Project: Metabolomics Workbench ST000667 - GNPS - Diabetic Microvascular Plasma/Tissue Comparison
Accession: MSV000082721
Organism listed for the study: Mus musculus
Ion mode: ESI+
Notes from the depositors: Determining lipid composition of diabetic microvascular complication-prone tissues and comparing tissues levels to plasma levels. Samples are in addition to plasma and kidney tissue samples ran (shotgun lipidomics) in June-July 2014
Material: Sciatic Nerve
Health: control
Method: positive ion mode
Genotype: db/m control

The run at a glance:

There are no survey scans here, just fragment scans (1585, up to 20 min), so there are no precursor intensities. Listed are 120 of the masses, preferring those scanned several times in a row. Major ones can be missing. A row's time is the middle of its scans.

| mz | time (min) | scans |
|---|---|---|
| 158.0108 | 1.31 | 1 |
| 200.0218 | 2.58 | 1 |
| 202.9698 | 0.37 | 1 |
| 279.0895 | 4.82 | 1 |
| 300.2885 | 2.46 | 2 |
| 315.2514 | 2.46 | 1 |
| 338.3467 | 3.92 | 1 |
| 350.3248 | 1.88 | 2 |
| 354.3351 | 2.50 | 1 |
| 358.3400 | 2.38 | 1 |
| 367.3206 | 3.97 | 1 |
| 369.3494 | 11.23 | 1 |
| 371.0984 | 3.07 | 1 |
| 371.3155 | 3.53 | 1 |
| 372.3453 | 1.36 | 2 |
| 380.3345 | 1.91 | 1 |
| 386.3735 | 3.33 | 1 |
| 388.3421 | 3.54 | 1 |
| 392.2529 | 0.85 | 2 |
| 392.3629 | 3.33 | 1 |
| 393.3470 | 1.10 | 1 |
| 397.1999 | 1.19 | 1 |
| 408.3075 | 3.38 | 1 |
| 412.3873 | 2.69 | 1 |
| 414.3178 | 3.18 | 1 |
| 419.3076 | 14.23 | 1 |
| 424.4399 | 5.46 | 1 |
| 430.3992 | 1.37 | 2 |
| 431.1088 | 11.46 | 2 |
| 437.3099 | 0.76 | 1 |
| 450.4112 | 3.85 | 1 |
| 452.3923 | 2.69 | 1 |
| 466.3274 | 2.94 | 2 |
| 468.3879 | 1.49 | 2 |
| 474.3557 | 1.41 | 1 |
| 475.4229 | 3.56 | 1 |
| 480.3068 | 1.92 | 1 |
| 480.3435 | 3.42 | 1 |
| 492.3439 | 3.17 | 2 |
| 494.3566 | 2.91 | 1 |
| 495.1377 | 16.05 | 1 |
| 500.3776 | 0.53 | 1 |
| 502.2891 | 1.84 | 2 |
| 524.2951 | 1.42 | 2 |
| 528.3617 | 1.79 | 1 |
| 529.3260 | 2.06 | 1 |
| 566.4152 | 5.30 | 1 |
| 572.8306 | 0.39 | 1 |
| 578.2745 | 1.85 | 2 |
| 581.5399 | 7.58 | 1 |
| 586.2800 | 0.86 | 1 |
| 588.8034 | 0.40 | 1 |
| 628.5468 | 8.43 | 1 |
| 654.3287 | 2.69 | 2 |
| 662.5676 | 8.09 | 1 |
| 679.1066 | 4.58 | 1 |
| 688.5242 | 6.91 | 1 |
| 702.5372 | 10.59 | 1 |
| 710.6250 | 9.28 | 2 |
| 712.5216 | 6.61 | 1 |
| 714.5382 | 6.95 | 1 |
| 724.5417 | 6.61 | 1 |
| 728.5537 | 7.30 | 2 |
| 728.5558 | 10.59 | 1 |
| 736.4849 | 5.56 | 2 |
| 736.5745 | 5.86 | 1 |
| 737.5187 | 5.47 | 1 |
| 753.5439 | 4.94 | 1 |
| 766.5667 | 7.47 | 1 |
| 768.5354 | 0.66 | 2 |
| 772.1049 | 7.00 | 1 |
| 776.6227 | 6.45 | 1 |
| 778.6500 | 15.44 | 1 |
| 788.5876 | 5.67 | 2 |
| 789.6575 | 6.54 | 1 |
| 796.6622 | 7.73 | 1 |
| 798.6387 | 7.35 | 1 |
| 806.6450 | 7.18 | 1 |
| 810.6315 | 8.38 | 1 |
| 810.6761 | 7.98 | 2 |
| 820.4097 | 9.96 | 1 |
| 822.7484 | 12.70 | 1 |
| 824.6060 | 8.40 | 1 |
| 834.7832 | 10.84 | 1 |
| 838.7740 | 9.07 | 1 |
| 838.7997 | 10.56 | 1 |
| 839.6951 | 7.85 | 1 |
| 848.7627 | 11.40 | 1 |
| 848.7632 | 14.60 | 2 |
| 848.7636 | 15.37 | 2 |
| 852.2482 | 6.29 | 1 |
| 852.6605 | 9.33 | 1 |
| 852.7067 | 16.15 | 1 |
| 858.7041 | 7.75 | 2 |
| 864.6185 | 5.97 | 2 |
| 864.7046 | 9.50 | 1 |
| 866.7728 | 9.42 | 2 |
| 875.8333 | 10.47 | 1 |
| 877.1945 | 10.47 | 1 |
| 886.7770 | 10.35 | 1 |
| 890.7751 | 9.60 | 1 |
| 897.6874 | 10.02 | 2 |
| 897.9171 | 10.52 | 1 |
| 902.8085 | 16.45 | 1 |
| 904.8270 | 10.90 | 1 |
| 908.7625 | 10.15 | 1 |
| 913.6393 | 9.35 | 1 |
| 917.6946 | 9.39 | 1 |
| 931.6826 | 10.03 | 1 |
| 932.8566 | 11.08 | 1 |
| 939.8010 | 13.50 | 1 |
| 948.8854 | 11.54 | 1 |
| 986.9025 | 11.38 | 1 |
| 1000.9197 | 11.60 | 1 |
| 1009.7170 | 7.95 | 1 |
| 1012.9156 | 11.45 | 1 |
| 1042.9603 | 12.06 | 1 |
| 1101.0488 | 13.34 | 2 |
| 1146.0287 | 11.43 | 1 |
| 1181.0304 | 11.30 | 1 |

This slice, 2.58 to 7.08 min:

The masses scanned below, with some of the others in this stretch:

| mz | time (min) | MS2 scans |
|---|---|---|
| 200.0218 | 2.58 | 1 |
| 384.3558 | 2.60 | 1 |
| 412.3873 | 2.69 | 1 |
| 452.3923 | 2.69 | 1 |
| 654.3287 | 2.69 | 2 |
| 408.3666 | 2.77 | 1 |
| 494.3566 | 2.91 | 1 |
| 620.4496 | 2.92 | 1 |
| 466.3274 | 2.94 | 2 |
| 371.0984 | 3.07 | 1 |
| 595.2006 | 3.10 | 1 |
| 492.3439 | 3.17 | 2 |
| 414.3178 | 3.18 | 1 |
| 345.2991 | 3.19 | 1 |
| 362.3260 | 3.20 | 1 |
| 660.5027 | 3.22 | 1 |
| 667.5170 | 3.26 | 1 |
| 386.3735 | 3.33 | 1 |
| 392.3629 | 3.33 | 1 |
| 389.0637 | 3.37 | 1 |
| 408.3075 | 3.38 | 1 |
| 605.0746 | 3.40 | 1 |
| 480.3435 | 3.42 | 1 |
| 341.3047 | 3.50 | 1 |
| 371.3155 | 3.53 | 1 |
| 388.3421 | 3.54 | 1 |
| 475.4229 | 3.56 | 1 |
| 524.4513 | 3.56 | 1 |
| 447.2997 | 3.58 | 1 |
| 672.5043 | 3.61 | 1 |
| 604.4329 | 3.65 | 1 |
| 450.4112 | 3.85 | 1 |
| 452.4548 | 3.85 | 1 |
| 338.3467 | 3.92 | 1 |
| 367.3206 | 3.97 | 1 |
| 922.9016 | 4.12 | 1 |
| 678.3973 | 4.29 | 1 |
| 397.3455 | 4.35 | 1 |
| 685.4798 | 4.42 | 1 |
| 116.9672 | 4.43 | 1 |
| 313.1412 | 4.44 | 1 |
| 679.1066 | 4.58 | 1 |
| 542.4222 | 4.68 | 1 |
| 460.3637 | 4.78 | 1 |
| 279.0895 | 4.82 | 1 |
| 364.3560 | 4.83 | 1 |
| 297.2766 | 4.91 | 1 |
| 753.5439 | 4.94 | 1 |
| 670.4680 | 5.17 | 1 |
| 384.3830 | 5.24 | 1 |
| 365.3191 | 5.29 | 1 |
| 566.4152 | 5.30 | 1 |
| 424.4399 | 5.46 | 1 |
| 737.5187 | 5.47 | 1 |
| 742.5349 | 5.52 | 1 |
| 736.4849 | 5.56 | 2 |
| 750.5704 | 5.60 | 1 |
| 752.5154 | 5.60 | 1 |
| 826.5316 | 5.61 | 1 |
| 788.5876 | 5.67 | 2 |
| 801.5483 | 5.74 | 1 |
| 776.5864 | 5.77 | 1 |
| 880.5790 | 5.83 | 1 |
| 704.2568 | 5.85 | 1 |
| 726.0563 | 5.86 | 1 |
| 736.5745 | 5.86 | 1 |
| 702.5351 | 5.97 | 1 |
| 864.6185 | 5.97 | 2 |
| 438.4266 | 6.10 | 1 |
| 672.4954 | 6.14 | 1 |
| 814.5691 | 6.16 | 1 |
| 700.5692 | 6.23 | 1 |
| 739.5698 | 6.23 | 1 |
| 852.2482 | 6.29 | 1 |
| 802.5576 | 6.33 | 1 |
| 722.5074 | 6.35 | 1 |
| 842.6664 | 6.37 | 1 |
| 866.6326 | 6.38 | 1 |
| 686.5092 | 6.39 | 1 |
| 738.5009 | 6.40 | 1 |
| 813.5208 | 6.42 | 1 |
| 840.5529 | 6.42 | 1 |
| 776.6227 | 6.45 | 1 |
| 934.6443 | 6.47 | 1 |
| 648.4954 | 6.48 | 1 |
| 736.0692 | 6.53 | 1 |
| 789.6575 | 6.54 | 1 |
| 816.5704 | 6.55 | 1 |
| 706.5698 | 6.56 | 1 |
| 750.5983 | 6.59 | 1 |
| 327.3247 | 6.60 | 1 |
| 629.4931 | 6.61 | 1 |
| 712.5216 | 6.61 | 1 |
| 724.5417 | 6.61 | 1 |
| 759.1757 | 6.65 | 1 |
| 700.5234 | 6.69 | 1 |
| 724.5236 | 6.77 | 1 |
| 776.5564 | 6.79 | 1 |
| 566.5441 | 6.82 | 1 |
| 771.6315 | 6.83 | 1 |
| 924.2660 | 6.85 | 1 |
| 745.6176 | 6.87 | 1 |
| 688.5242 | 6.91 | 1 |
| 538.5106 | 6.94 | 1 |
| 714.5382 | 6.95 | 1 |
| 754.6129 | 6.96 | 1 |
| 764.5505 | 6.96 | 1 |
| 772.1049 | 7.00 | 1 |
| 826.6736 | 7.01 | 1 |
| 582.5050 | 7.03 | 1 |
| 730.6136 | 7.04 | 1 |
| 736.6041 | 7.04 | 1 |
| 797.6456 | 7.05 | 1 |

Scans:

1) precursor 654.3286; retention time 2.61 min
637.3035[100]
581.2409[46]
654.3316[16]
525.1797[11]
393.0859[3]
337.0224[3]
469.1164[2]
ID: Ion formula probably C33H54NO8P2+. Confidence 0.51.
Fragment ions:
- 654.3316 C33H54NO8P2+ (precursor)
- 637.3035 C33H51O8P2+ loss of NH3
- 581.2409 C29H43O8P2+ loss of C4H11N
- 525.1797 C25H35O8P2+
Chance of each structure for C33H50O8P2 [M+NH4]+:
- CC(C)(C)c1ccc(OP2(=O)OCC3(CO2)COP(=O)(Oc2ccc(C(C)(C)C)cc2C(C)(C)C)OC3)c(C(C)(C)C)c1, p=0.38
- other, p=0.62

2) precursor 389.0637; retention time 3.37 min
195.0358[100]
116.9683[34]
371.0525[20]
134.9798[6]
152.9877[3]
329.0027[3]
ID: Possibly a dimer of the ion at 195.0358. Formula: undetermined. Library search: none.

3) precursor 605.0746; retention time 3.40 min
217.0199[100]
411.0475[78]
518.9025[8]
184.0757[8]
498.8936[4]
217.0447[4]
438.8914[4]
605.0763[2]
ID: Tentative formulas, best first: C18H27N2O17P2+, score 0.12. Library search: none.

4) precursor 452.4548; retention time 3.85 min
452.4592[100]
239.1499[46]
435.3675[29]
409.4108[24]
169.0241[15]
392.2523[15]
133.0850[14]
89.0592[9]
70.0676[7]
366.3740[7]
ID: Low-mass fragments fit 169.0241 C6H5N2O4+, 89.0592 C4H9O2+. Often a marker: 89.0592 (polyethylene glycol unit); isomers are possible. Formula: undetermined. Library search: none.

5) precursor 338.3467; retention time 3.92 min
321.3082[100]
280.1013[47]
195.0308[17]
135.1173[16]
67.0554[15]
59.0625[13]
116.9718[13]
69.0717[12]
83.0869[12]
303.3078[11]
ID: Low-mass fragments fit 135.1173 C10H15+, 83.0869 C6H11+, 67.0554 C5H7+. Formula: undetermined. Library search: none.

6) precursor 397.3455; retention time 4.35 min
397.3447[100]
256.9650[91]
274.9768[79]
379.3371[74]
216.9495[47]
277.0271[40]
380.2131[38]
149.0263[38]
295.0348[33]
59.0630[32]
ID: Mass differences fit H2O to 379.3371. Formula: undetermined. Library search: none.

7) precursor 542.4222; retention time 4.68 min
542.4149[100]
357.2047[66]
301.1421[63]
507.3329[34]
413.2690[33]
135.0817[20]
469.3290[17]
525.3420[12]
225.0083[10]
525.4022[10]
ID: Mass differences fit NH3 to 525.4022. Low-mass fragments fit 135.0817 C9H11O+. Formula: undetermined. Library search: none.

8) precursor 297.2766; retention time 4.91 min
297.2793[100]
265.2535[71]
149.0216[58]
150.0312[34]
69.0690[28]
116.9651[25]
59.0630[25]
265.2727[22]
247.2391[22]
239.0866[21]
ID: Ion C19H37O2+, likely [M+H]+ of C19H36O2; structure open. Much of the strong signal is not assigned to this ion.

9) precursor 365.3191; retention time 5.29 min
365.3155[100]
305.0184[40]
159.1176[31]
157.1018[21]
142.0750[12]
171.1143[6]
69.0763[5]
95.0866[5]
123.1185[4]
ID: Low-mass fragments fit 159.1176 C12H15+, 157.1018 C12H13+, 95.0866 C7H11+. Formula: undetermined. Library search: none.

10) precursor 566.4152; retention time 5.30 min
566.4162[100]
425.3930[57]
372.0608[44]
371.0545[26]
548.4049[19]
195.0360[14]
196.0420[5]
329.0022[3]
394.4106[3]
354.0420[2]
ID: Tentatively the lipid LPE 24:0 (C29H60NO7P, [M+H]+).

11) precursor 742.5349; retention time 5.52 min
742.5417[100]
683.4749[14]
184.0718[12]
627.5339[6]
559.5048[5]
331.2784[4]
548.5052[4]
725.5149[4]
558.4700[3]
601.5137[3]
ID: Ion formula probably C41H77NO8P+. Confidence 0.76.
Fragment ions:
- 742.5417 C41H77NO8P+ (precursor)
- 725.5149 C41H74O8P+ loss of NH3
- 548.5052 C35H66NO3+

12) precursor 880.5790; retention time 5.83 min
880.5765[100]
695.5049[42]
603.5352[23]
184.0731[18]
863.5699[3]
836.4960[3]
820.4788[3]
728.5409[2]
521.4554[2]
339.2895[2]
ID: Ion formula probably C45H85NO13P+. What was isolated is the M+2 isotope of that ion. Confidence 0.61.

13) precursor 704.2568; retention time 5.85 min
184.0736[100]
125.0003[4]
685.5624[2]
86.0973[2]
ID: Tentative formulas, best first: C38H39N3NaO9+, score 0.08. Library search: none.

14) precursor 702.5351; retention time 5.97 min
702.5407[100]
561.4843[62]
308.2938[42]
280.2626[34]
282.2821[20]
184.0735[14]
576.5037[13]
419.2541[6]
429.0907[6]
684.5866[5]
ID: Tentative formulas, best first: C39H77NO7P+, score 0.29. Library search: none.

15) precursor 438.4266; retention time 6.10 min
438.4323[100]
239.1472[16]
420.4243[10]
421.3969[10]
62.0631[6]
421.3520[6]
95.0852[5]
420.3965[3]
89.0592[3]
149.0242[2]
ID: Ion formula probably C28H56NO2+.

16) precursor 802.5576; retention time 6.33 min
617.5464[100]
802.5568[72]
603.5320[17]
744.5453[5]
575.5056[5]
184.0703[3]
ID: Fragments are those of a phosphatidylserine. Mass fits PS 37:2, C43H80NO10P, as [M+H]+.
Fragment ions:
- 802.5568 C43H81NO10P+ (precursor)
- 575.5056 C37H67O4+

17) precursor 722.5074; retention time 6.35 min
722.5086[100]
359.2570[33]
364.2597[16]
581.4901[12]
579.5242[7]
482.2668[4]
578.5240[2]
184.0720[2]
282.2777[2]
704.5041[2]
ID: The ion is C41H73NO7P+. Confidence 1.00.
Fragment ions:
- 722.5086 C41H73NO7P+ (precursor)
- 704.5041 C41H71NO6P+ loss of H2O
- 482.2668 C25H41NO6P+
- 364.2597 C18H39NO4P+
- 359.2570 C23H35O3+
- 282.2777 C18H36NO+

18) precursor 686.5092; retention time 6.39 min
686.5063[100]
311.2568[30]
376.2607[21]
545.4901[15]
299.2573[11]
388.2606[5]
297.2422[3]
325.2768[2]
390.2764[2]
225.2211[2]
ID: Formula: undetermined. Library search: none. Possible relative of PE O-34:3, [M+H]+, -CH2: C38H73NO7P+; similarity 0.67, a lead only.

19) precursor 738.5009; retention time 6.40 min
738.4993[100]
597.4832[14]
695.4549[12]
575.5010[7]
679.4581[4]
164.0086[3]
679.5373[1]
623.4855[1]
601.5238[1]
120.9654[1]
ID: Level 3: PE 36:5 | C41H72NO8P | [M+H]+.
Fragment ions:
- 695.4549 C38H66NO8P+•
- 679.4581 C38H66NO7P+•
- 601.5238 C39H69O4+
- 575.5010 C37H67O4+

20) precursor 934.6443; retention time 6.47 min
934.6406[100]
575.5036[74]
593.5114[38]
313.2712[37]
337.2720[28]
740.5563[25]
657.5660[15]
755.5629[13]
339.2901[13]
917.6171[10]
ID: The ion is best explained as C49H92NO15+.
Fragment ions:
- 934.6406 C49H92NO15+ (precursor)
- 917.6171 C49H89O15+ loss of NH3
- 755.5629 C43H79O10+
- 740.5563 C38H78NO12+
- 657.5660 C39H77O7+
- 593.5114 C37H69O5+
- 575.5036 C37H67O4+
- 339.2901 C21H39O3+
- 337.2720 C21H37O3+

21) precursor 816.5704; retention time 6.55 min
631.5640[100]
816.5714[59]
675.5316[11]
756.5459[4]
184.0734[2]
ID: Lipid: PS 38:2 (C44H82NO10P, [M+H]+).
Fragment ions:
- 816.5714 C44H83NO10P+ (precursor)
- 675.5316 C38H76O7P+
- 631.5640 C41H75O4+

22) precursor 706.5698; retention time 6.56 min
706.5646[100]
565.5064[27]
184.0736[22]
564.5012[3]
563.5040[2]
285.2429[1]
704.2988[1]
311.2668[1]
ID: Lipid: PC O-31:0 (C39H80NO7P, [M+H]+). Only the total of carbons and double bonds is known.
Fragment ions:
- 563.5040 C36H67O4+
- 285.2429 C17H33O3+
- 184.0736 C5H15NO4P+

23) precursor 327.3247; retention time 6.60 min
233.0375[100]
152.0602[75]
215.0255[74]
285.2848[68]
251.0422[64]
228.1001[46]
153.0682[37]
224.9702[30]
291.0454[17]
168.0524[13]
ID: The ion is C21H43O2+. This scan alone may not settle the call. Much of the strong signal is not assigned to this ion.

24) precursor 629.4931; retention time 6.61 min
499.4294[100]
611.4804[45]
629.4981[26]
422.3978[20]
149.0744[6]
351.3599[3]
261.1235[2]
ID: Ion C35H69N2O5S+, likely [M+H]+ of C35H68N2O5S; structure open. Confidence 0.98.
Fragment ions:
- 629.4981 C35H69N2O5S+ (precursor)
- 611.4804 C35H67N2O4S+ loss of H2O
- 422.3978 C27H52NO2+
- 149.0744 C5H13N2OS+
Chance of each structure for C35H68N2O5S [M+H]+:
- CCCCCCCCCCCCCCCCCCCCCCCC(=O)SCCNC(=O)CCNC(=O)C(O)C(C)(C)CO (in silico), p=0.11
- other, p=0.89

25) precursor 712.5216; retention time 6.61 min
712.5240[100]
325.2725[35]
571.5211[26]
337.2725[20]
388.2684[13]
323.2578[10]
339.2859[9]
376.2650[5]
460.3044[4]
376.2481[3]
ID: Ion C40H75NO7P+, likely [M+H]+ of C40H74NO7P; structure open. This scan alone may not settle the call. Confidence 0.88.
Fragment ions:
- 712.5240 C40H75NO7P+ (precursor)
- 571.5211 C35H72O3P+
- 376.2650 C26H34NO+
- 376.2481 C22H34NO4+
- 337.2725 C21H37O3+
- 325.2725 C20H37O3+
- 323.2578 C20H35O3+

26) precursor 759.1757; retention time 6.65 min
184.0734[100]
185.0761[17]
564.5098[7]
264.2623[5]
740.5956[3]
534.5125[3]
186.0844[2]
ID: Formula: undetermined. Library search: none.

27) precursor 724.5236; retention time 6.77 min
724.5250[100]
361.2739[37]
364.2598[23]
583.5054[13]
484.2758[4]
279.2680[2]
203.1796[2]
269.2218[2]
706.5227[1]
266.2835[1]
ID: Tentatively the lipid PE O-36:5 (C41H74NO7P, [M+H]+). Confidence 0.59.
Fragment ions:
- 724.5250 C41H75NO7P+ (precursor)
- 583.5054 C39H67O3+
- 364.2598 C18H39NO4P+
- 361.2739 C23H37O3+
- 279.2680 C19H35O+
- 203.1796 C15H23+

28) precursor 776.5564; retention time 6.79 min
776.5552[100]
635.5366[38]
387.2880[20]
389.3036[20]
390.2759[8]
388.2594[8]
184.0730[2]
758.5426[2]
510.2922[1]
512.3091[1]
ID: The ion is C45H79NO7P+. Confidence 0.99.
Fragment ions:
- 776.5552 C45H79NO7P+ (precursor)
- 390.2759 C20H41NO4P+
- 389.3036 C25H41O3+
- 388.2594 C20H39NO4P+
- 387.2880 C25H39O3+
- 184.0730 C5H15NO4P+

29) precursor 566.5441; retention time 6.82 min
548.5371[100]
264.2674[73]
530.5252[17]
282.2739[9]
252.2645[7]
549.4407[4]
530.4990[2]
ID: Ion C36H72NO3+, likely [M+H]+ of C36H71NO3; structure open. Confidence 1.00. Likely class: Sphingolipids.
Fragment ions:
- 548.5371 C36H70NO2+ loss of H2O
- 264.2674 C18H34N+

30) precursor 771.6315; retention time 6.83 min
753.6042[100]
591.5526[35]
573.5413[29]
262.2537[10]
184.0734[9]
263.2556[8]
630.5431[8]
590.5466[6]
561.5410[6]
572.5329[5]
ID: Tentatively the lipid SM 39:2;O2 (C44H87N2O6P, [M+H]+). Confidence 0.67.
Fragment ions:
- 753.6042 C44H84NO6P+•
- 262.2537 C18H32N+
- 184.0734 C5H15NO4P+

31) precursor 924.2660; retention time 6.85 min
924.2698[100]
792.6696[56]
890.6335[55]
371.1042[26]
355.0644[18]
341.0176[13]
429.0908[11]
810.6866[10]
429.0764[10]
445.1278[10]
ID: Likely siloxane background ion. This scan alone may not settle the call. Confidence 0.93.

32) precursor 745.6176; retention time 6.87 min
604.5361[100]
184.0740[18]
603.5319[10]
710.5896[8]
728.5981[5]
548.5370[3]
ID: Ion C42H86N2O6P+, likely [M+H]+ of C42H85N2O6P; structure open. Confidence 0.95.
Fragment ions:
- 728.5981 C42H83NO6P+ loss of NH3
- 710.5896 C42H81NO5P+ loss of H2O + NH3
- 184.0740 C5H15NO4P+

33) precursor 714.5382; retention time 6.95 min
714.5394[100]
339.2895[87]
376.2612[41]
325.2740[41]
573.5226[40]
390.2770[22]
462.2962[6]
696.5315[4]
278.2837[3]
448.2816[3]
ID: Ion formula probably C40H77NO7P+.
Fragment ions:
- 714.5394 C40H77NO7P+ (precursor)
- 696.5315 C40H75NO6P+ loss of H2O
- 573.5226 C38H69O3+
- 462.2962 C23H45NO6P+
- 376.2612 C19H39NO4P+
- 339.2895 C21H39O3+
- 325.2740 C20H37O3+

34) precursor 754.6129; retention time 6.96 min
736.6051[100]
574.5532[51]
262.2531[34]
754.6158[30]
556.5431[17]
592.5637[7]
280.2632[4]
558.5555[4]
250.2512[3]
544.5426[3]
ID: Tentatively the lipid HexCer 38:2;O2 (C44H83NO8, [M+H]+). Confidence 0.65.
Fragment ions:
- 754.6158 C44H84NO8+ (precursor)
- 736.6051 C44H82NO7+ loss of H2O
- 592.5637 C38H74NO3+
- 574.5532 C38H72NO2+
- 280.2632 C18H34NO+
- 262.2531 C18H32N+

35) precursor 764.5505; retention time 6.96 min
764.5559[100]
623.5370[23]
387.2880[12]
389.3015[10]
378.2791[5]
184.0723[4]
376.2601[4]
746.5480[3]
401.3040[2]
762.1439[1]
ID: The ion is C44H79NO7P+.

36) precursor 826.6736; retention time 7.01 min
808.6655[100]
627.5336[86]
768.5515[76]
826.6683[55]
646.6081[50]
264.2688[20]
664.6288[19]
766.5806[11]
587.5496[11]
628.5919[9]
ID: Ion C48H92NO9+, likely [M+H]+ of C48H91NO9; structure open. Confidence 0.76.
Fragment ions:
- 826.6683 C48H92NO9+ (precursor)
- 808.6655 C48H90NO8+ loss of H2O
- 664.6288 C42H82NO4+
- 646.6081 C46H78O+•
- 628.5919 C38H78NO5+
- 264.2688 C18H34N+

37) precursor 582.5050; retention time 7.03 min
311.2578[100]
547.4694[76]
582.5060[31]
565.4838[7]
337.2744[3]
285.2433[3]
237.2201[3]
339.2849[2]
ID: Lipid: DG 16:1_16:1 (C35H64O5, [M+NH4]+). Double-bond positions are not determined.
Fragment ions:
- 582.5060 C35H68NO5+ (precursor)
- 565.4838 C35H65O5+ loss of NH3
- 547.4694 C35H63O4+ loss of H2O + NH3
- 311.2578 C19H35O3+

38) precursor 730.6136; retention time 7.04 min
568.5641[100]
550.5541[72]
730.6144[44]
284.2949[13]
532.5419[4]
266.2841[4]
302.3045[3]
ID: Probably HexCer 36:0;O2, C42H83NO8, as [M+H]+. Confidence 0.81.
Fragment ions:
- 730.6144 C42H84NO8+ (precursor)
- 568.5641 C36H74NO3+
- 550.5541 C36H72NO2+
- 284.2949 C18H38NO+

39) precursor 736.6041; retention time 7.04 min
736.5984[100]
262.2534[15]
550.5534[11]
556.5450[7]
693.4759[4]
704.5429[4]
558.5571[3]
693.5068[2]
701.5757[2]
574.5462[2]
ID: Appears at about the same time as scan 34, and the two masses fit one molecule, C44H83NO8, as [M+H]+ there and [M+H-H2O]+ here. Going by this scan only: Mass differences fit H2O + NH3 to 701.5757, C6H12O6 to 556.5450. Formula: undetermined. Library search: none.

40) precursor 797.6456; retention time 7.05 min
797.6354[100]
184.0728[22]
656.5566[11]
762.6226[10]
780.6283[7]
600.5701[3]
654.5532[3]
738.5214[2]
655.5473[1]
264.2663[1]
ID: Ion formula probably C46H90N2O6P+. Confidence 0.90.
Fragment ions:
- 780.6283 C46H87NO6P+ loss of NH3
- 762.6226 C46H85NO5P+ loss of H2O + NH3
- 655.5473 C39H76O5P+
- 600.5701 C40H74NO2+
- 184.0728 C5H15NO4P+

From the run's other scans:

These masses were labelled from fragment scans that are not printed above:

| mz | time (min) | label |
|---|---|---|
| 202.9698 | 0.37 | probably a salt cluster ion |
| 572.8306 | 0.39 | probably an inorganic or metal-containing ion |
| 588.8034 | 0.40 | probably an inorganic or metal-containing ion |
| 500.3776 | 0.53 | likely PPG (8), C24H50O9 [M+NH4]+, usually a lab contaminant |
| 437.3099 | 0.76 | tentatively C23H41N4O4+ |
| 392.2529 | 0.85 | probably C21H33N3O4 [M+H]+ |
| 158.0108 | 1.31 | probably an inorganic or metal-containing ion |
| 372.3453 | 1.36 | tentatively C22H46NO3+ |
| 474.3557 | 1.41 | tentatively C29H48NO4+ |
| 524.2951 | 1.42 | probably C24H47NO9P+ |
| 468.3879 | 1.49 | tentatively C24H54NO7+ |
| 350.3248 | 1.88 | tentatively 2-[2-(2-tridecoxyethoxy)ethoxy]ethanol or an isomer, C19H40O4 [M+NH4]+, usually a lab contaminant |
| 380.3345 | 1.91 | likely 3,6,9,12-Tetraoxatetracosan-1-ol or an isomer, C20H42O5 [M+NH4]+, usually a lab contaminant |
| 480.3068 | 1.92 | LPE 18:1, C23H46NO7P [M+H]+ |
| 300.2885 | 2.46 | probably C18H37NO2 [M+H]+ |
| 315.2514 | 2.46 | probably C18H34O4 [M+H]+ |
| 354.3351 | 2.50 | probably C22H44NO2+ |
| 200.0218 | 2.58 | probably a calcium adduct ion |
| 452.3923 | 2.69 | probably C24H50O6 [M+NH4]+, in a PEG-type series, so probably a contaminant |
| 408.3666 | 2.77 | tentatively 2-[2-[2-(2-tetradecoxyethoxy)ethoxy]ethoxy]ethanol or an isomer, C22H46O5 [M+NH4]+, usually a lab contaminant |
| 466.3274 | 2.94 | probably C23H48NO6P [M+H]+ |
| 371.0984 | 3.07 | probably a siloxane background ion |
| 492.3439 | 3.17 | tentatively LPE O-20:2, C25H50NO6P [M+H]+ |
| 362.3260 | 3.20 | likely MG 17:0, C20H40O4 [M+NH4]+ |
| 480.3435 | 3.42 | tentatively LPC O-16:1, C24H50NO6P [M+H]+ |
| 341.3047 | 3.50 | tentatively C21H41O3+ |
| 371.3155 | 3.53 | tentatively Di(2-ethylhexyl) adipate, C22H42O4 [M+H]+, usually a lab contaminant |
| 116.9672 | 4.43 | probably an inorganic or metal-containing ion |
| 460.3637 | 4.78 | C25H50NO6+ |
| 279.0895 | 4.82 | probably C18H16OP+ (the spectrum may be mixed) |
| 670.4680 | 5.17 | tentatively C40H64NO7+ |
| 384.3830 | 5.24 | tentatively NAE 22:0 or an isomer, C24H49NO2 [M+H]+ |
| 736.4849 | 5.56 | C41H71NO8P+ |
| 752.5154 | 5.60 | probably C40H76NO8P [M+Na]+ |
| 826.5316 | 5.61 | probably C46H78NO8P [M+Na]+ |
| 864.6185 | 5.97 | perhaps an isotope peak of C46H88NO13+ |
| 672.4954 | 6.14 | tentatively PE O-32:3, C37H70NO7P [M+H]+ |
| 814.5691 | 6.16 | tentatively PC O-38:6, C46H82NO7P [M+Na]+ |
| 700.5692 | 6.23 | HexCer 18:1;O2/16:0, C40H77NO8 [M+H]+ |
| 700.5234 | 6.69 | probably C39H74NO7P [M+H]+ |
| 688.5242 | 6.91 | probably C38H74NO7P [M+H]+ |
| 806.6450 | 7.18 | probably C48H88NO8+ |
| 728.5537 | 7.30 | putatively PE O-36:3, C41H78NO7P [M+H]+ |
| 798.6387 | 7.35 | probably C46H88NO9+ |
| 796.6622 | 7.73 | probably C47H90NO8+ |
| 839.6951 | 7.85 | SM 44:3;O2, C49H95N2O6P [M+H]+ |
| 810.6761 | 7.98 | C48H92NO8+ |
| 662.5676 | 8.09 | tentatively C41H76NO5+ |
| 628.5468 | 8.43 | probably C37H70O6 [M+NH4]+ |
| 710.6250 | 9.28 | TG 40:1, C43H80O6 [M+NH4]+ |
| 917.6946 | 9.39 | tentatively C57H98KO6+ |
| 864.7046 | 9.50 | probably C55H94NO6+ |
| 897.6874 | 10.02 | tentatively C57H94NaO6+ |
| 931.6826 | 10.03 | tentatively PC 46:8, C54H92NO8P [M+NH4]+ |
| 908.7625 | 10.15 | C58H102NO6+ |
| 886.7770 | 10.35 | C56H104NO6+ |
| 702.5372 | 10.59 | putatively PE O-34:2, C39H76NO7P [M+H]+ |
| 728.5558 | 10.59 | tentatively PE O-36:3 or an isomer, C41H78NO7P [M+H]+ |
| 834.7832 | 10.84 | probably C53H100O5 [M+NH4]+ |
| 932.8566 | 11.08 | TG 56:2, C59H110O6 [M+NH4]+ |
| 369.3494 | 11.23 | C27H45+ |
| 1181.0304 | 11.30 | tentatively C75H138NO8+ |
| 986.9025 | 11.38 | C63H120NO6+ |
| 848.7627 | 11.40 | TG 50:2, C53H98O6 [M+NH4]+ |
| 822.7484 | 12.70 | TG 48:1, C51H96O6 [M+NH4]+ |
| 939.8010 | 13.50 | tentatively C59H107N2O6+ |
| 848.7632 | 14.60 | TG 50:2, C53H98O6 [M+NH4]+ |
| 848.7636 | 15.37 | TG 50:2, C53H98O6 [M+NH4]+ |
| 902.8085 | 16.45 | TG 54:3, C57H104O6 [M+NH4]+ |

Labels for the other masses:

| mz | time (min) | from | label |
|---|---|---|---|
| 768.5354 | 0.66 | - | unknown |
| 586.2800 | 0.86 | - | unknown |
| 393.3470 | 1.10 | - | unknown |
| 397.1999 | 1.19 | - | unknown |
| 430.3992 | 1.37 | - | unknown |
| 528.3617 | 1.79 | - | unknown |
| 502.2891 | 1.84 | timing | probably [M+Na]+ of the molecule that gives 480.3068 (LPE 18:1) |
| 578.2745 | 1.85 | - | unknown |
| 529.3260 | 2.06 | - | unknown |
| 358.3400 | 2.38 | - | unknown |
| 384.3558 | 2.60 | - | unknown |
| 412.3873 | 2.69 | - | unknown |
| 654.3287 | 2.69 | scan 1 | tentatively C33H54NO8P2+ |
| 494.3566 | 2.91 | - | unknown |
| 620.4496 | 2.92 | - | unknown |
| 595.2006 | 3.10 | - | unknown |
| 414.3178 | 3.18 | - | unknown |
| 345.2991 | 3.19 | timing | probably [M+H]+ of the molecule that gives 362.3260 (likely MG 17:0) |
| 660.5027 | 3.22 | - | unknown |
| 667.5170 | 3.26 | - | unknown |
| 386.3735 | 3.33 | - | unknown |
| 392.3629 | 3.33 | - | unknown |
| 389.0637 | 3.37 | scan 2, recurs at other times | unknown (perhaps background, or a peak's tail) |
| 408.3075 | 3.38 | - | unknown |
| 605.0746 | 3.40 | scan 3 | unknown |
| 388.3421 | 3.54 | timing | probably [M+NH4]+ of the molecule that gives 371.3155 (tentatively Di(2-ethylhexyl) adipate), usually a lab contaminant |
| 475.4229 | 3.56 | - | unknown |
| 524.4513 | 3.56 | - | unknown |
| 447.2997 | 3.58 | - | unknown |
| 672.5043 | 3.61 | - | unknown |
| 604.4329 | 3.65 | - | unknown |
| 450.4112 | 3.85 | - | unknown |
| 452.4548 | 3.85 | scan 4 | unknown |
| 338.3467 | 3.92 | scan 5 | unknown |
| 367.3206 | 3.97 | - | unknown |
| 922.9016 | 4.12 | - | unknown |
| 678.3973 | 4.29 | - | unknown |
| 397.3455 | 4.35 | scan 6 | unknown |
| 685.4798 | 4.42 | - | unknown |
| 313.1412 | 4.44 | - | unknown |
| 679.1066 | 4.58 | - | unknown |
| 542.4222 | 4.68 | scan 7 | unknown |
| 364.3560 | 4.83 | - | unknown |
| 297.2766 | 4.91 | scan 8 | probably C19H36O2 [M+H]+ (the spectrum may be mixed) |
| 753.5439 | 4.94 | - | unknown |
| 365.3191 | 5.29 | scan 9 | unknown |
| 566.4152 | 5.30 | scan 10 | tentatively LPE 24:0, C29H60NO7P [M+H]+ |
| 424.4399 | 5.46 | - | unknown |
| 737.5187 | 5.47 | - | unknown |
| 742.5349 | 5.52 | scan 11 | tentatively C41H77NO8P+ |
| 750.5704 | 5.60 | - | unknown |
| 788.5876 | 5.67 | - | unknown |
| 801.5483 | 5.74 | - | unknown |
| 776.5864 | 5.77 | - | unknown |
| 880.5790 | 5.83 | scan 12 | perhaps an isotope peak of C45H85NO13P+ |
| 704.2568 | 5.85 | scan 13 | unknown |
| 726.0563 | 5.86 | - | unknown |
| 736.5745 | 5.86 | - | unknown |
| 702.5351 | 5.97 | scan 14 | unknown |
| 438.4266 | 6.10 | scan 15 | tentatively C28H56NO2+ |
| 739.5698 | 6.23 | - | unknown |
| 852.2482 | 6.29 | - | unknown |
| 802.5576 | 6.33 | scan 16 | PS 37:2, C43H80NO10P [M+H]+ |
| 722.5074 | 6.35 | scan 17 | C41H73NO7P+ |
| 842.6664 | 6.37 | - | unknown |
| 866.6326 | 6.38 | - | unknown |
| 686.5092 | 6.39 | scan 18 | unknown |
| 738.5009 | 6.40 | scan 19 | PE 36:5, C41H72NO8P [M+H]+ |
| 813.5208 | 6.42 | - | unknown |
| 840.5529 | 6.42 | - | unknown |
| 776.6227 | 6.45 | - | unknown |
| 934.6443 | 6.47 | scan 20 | C49H92NO15+ |
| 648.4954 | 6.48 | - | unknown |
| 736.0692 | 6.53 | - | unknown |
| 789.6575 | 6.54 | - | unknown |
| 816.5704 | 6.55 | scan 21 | PS 38:2, C44H82NO10P [M+H]+ |
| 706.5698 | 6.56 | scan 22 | PC O-31:0, C39H80NO7P [M+H]+ |
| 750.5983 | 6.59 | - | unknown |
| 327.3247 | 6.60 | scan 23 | probably C21H43O2+ (the spectrum may be mixed) |
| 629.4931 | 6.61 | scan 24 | probably C35H68N2O5S [M+H]+ |
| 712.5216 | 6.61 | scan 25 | probably C40H74NO7P [M+H]+ |
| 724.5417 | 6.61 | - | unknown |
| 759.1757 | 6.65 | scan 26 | unknown |
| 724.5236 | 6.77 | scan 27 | tentatively PE O-36:5, C41H74NO7P [M+H]+ |
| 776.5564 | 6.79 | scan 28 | C45H79NO7P+ |
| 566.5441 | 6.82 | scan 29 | probably C36H71NO3 [M+H]+ |
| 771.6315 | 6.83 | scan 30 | tentatively SM 39:2;O2, C44H87N2O6P [M+H]+ |
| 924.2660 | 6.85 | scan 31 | probably a siloxane background ion |
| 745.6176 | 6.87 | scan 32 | probably C42H85N2O6P [M+H]+ |
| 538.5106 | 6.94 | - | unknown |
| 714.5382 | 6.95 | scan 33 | tentatively C40H77NO7P+ |
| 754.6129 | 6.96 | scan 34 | tentatively HexCer 38:2;O2, C44H83NO8 [M+H]+ |
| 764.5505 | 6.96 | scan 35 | probably C44H79NO7P+ |
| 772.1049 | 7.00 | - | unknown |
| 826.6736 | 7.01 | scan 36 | probably C48H91NO9 [M+H]+ |
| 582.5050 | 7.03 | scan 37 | DG 16:1_16:1, C35H64O5 [M+NH4]+ |
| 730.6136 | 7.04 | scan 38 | likely HexCer 36:0;O2, C42H83NO8 [M+H]+ |
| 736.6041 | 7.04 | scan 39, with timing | probably [M+H-H2O]+ of the molecule that gives 754.6129 (tentatively HexCer 38:2;O2) |
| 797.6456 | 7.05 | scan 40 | tentatively C46H90N2O6P+ |
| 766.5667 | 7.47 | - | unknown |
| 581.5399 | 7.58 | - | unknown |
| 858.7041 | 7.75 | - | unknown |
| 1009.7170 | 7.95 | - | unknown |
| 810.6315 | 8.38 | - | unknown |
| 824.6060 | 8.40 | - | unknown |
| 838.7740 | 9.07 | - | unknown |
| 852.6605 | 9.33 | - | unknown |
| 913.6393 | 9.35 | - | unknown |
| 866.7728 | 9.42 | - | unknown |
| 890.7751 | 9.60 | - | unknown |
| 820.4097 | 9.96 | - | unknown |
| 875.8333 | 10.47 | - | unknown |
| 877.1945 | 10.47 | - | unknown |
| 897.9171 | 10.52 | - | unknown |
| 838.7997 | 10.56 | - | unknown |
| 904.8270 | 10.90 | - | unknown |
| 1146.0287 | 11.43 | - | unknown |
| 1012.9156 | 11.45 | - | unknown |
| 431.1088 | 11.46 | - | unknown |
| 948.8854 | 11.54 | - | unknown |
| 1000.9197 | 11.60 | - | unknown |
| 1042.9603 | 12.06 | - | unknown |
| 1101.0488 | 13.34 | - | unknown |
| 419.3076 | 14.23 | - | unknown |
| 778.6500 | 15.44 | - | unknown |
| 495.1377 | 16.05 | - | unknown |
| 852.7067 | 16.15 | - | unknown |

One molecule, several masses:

- At 1.92 min, 2 masses probably come from one molecule, LPE 18:1 (C23H46NO7P): 480.3068 [M+H]+ and 502.2891 [M+Na]+.
- At 3.20 min, 2 masses probably come from one molecule, likely MG 17:0 (C20H40O4): 362.3260 [M+NH4]+ and 345.2991 [M+H]+.
- At 3.53 min, 2 masses probably come from one molecule, tentatively Di(2-ethylhexyl) adipate (C22H42O4), usually a lab contaminant: 371.3155 [M+H]+ and 388.3421 [M+NH4]+.
- At 6.96 min, 2 masses probably come from one molecule, tentatively HexCer 38:2;O2 (C44H83NO8): 754.6129 [M+H]+ and 736.6041 [M+H-H2O]+.